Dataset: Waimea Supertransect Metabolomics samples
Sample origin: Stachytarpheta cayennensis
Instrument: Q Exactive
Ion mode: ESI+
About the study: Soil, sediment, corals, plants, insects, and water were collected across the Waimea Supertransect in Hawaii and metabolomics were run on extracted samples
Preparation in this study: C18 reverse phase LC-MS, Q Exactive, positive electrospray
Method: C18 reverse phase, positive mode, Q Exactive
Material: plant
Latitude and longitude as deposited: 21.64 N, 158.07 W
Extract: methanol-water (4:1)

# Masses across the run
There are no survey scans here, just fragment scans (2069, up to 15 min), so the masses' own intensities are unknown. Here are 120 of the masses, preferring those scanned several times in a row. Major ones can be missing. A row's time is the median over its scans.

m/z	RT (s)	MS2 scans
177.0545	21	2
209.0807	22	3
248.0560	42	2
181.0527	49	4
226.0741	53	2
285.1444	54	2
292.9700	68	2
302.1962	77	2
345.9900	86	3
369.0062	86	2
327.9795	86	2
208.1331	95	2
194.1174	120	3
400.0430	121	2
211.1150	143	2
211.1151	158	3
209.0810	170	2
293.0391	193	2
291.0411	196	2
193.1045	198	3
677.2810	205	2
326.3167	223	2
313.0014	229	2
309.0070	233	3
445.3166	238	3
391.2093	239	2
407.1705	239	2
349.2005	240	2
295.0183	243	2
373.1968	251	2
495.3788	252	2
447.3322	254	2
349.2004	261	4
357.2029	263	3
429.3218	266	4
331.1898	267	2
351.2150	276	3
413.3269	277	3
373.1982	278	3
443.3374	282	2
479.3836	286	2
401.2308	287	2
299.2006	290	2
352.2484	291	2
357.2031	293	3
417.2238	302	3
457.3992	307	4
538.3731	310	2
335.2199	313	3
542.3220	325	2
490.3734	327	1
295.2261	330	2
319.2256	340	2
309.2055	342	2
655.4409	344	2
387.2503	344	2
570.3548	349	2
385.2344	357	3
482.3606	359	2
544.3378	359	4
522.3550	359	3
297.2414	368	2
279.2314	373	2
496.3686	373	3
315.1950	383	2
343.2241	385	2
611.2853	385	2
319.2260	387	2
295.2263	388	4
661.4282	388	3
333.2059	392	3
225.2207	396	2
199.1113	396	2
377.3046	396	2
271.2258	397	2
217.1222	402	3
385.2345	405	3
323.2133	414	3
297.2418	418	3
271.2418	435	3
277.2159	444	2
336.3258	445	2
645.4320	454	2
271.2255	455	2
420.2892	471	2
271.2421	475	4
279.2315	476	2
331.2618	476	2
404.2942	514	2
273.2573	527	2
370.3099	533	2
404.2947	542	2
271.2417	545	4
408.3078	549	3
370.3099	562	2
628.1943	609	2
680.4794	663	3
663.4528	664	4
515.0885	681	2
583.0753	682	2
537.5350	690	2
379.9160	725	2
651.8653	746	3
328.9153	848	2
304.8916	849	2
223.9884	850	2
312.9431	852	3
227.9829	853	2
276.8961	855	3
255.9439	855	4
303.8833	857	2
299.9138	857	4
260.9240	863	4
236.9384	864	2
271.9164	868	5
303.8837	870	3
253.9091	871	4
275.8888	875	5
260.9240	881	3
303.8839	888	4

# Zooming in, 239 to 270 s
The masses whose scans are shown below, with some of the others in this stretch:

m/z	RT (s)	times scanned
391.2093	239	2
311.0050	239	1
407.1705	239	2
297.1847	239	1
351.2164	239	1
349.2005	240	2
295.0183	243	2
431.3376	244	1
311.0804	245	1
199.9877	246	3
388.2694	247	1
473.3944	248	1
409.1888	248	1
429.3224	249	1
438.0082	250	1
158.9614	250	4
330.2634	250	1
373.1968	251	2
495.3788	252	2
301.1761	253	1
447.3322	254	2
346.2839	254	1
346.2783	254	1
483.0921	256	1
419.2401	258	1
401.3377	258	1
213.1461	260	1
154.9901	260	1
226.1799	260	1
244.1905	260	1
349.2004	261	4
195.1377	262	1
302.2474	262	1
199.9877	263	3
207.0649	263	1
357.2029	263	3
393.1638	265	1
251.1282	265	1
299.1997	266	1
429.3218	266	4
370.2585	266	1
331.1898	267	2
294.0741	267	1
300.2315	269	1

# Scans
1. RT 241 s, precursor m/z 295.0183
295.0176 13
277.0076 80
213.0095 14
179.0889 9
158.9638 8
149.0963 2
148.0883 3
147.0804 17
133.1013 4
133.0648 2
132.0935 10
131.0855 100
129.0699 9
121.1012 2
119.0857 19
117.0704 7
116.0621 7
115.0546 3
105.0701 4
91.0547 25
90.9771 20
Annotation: Neutral losses: H2O to 277.0076. Fragments with one fitting formula: 91.0547 C7H7+. Possible markers: 91.0547 (benzyl or tropylium). Tentative formulas, best first: C11H12BrN4O+, score 0.48.

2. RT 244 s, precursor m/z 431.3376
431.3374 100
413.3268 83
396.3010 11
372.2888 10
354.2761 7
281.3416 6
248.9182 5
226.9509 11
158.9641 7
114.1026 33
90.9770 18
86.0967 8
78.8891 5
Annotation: Neutral losses: H2O + NH3 to 396.3010. Peaks explained: 413.3268 C25H41N4O+, 396.3010 C25H38N3O+, 114.1026 C5H12N3+. Ion formula probably C25H43N4O2+. Estimated probability 0.76.

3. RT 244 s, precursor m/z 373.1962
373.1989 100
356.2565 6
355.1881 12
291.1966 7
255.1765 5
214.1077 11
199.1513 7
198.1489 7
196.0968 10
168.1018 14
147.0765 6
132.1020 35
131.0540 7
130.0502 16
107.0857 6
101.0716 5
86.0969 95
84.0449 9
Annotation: Fragment formulas: 132.1020 C6H14NO2+, 130.0502 C5H8NO3+, 86.0969 C5H12N+. Composition C17H29N2O7+; not identified further. Estimated probability 1.00.

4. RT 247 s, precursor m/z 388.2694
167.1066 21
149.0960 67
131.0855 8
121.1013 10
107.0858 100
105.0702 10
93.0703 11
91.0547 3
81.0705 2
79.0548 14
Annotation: C20H38NO6+; most likely C20H34O6 as [M+NH4]+. No structure assigned. Estimated probability 0.78.

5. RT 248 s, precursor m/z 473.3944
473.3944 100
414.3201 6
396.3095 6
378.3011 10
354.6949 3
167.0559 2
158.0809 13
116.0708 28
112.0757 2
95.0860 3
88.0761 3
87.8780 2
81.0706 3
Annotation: Ion formula probably C26H53N2O5+. Estimated probability 0.69.

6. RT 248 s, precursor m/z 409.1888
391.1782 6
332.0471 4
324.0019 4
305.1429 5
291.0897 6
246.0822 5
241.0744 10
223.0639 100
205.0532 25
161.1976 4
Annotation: Tentative formulas, best first: C18H33O8S+, score 0.24.

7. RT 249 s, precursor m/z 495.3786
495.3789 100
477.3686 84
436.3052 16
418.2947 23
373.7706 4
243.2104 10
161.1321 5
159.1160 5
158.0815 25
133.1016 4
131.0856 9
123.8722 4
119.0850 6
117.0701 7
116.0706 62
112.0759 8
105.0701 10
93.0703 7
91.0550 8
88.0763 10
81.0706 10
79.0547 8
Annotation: Ion formula probably C28H51N2O5+. Estimated probability 0.62.

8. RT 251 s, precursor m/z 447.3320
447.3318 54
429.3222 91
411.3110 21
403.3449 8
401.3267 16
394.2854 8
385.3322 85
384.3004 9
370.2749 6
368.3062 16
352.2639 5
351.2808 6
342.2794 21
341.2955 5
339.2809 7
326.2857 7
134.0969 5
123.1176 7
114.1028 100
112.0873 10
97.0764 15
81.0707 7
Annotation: Ion formula probably C25H43N4O3+. Estimated probability 0.89.

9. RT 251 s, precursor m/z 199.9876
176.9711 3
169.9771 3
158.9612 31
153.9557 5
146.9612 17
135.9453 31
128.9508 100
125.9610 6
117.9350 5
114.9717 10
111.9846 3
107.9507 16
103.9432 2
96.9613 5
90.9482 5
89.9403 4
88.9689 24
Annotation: Reads as inorganic or metal-containing ion. Estimated probability 0.80.

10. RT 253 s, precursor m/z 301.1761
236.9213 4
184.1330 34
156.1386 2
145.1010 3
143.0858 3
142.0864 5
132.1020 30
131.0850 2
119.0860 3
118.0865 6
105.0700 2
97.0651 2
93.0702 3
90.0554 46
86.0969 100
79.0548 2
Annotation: Fragments with one fitting formula: 142.0864 C7H12NO2+, 132.1020 C6H14NO2+, 118.0865 C5H12NO2+, 90.0554 C3H8NO2+, 86.0969 C5H12N+. Possible markers: 86.0969 (leucine or isoleucine immonium). Tentative formulas, best first: C14H25N2O5+, score 0.16.

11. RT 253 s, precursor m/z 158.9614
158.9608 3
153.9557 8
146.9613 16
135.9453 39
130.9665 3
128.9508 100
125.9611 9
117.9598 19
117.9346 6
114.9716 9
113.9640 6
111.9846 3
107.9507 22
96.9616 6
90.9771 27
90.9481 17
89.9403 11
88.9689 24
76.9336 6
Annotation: Reads as salt cluster ion. Estimated probability 0.80.

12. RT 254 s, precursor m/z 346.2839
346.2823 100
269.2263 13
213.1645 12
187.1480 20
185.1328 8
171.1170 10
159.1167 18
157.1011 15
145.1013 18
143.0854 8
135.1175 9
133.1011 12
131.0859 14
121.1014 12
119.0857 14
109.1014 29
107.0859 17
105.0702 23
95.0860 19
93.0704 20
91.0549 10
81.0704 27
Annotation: Fragments with one fitting formula: 109.1014 C8H13+, 105.0702 C8H9+, 95.0860 C7H11+, 93.0704 C7H9+, 81.0704 C6H9+. Tentative formulas, best first: C21H36N3O+, score 0.18.

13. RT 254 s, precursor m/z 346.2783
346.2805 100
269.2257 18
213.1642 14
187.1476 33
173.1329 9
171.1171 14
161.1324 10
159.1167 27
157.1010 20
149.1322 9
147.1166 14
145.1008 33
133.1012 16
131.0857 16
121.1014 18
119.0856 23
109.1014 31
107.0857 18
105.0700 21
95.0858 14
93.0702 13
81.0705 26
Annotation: Fragments with one fitting formula: 145.1008 C11H13+, 119.0856 C9H11+, 109.1014 C8H13+, 105.0700 C8H9+, 81.0705 C6H9+.

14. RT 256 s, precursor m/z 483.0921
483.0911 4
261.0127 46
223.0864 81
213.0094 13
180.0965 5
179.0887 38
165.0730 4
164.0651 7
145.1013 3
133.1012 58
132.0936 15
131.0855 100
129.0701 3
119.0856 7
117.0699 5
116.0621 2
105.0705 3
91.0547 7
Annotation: Fragments with one fitting formula: 133.1012 C10H13+, 131.0855 C10H11+, 119.0856 C9H11+, 91.0547 C7H7+.

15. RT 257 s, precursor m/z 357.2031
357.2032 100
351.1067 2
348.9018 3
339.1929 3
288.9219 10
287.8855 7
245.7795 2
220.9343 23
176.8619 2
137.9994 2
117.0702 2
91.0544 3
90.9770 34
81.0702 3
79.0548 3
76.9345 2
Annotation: Fragment formulas: 339.1929 C20H28NaO3+, 91.0544 C7H7+. Ion formula probably C20H30NaO4+.

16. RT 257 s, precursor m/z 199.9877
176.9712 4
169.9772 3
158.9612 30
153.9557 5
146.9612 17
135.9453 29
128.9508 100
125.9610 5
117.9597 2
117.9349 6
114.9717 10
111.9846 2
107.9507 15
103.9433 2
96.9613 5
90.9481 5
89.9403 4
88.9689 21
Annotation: Reads as inorganic or metal-containing ion. Estimated probability 0.80.

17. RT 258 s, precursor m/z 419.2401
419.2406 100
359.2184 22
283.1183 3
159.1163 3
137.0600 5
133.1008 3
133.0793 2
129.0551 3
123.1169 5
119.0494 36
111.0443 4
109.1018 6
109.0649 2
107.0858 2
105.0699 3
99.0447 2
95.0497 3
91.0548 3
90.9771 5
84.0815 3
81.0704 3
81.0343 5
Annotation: Assigned product ions: 359.2184 C20H32NaO4+, 119.0494 C8H7O+, 109.1018 C8H13+. Ion formula probably C22H36NaO6+. Estimated probability 0.56.

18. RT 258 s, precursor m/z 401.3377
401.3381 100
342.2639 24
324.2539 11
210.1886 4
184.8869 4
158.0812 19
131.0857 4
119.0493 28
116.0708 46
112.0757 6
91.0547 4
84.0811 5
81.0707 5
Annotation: Fragments with one fitting formula: 158.0812 C7H12NO3+, 116.0708 C5H10NO2+, 112.0757 C6H10NO+, 91.0547 C7H7+, 84.0811 C5H10N+. Tentative formulas, best first: C22H45N2O4+, score 0.47.

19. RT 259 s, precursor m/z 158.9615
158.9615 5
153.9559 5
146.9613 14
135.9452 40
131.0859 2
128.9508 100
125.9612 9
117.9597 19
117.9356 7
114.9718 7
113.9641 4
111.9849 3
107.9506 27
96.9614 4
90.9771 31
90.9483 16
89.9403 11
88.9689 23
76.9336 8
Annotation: Reads as salt cluster ion. Estimated probability 0.80.

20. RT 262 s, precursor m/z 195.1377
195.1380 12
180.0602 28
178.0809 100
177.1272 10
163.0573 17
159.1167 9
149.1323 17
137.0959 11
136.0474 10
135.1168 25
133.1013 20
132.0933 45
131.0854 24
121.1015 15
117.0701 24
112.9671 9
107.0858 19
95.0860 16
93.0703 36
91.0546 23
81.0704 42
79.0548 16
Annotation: Neutral losses: CH2O2 to 149.1323, C2H4O2 to 135.1168. Assigned ions: 135.1168 C10H15+, 93.0703 C7H9+, 81.0704 C6H9+. Composition C12H19O2+; not identified further. Estimated probability 1.00.

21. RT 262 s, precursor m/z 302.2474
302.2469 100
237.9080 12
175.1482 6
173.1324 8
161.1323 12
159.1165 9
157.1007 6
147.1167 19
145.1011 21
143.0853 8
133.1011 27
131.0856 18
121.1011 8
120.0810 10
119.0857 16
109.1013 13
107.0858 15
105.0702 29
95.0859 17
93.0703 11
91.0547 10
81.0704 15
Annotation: Fragments: 147.1167 C11H15+, 145.1011 C11H13+, 133.1011 C10H13+, 105.0702 C8H9+. Composition C20H32NO+; not identified further. Estimated probability 0.98.
Structure candidates for C20H31NO [M+H]+, most likely first:
C=CC1(C)CC=C2C(CCC3C(C)(C(N)=O)CCCC23C)C1, p=0.08
2-heptadeca-1,3,5,7-tetraenyl-4,5-dihydro-1,3-oxazole, CCCCCCCCCC=CC=CC=CC=CC1=NCCO1, p=0.03
something else, p=0.89

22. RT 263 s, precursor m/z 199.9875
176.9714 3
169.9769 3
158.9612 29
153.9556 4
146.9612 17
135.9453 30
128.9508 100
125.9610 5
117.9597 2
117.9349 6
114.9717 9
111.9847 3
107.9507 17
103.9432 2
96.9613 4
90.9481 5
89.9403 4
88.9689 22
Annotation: Reads as inorganic or metal-containing ion. Estimated probability 0.80.

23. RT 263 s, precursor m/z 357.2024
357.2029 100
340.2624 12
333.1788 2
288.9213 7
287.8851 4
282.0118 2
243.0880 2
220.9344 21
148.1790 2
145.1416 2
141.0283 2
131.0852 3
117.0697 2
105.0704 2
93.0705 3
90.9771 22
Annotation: Composition C20H30NaO4+; not identified further. This ion alone may not settle the call.

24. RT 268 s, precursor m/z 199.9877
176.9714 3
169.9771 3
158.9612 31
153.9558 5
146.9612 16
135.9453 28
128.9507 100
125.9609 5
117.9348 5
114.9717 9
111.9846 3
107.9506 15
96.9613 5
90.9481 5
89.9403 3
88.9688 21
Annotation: Reads as inorganic or metal-containing ion. Estimated probability 0.80.

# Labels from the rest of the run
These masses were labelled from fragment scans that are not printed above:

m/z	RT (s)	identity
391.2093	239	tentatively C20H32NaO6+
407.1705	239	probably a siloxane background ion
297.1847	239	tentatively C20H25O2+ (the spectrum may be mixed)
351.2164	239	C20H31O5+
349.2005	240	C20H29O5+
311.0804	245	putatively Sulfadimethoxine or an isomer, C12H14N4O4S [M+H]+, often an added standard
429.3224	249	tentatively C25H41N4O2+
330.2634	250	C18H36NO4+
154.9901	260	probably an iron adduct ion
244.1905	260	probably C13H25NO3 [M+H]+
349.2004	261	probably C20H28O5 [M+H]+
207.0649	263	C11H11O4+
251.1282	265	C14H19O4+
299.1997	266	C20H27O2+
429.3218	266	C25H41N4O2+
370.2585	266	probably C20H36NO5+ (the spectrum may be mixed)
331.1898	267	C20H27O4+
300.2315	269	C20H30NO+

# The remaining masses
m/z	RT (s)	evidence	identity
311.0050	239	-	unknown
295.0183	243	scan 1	unknown
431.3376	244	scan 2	tentatively C25H43N4O2+
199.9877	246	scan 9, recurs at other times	probably an inorganic or metal-containing ion (perhaps background, or a peak's tail)
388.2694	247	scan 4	probably C20H34O6 [M+NH4]+
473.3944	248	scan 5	tentatively C26H53N2O5+
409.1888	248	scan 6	unknown
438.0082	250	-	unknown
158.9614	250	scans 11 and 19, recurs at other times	probably a salt cluster ion (perhaps background, or a peak's tail)
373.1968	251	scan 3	C17H29N2O7+
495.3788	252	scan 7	tentatively C28H51N2O5+
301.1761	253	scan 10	unknown
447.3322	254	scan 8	tentatively C25H43N4O3+
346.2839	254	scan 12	unknown
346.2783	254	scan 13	unknown
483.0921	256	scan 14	unknown
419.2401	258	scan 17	tentatively C22H36NaO6+
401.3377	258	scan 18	unknown
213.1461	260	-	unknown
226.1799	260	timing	probably [M+H-H2O]+ of the molecule that gives 244.1905 (C13H25NO3)
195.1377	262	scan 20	C12H19O2+
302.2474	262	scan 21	C20H32NO+
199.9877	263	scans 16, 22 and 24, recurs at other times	probably an inorganic or metal-containing ion (perhaps background, or a peak's tail)
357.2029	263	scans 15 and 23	tentatively C20H30NaO4+
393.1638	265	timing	probably [M+2Na-H]+ of the molecule that gives 349.2004 (C20H28O5)
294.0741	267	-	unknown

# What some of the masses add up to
- At 260 s, 2 masses probably come from one molecule, C13H25NO3: 244.1905 [M+H]+ and 226.1799 [M+H-H2O]+.
- At 261 s, 2 masses probably come from one molecule, C20H28O5: 349.2004 [M+H]+ and 393.1638 [M+2Na-H]+.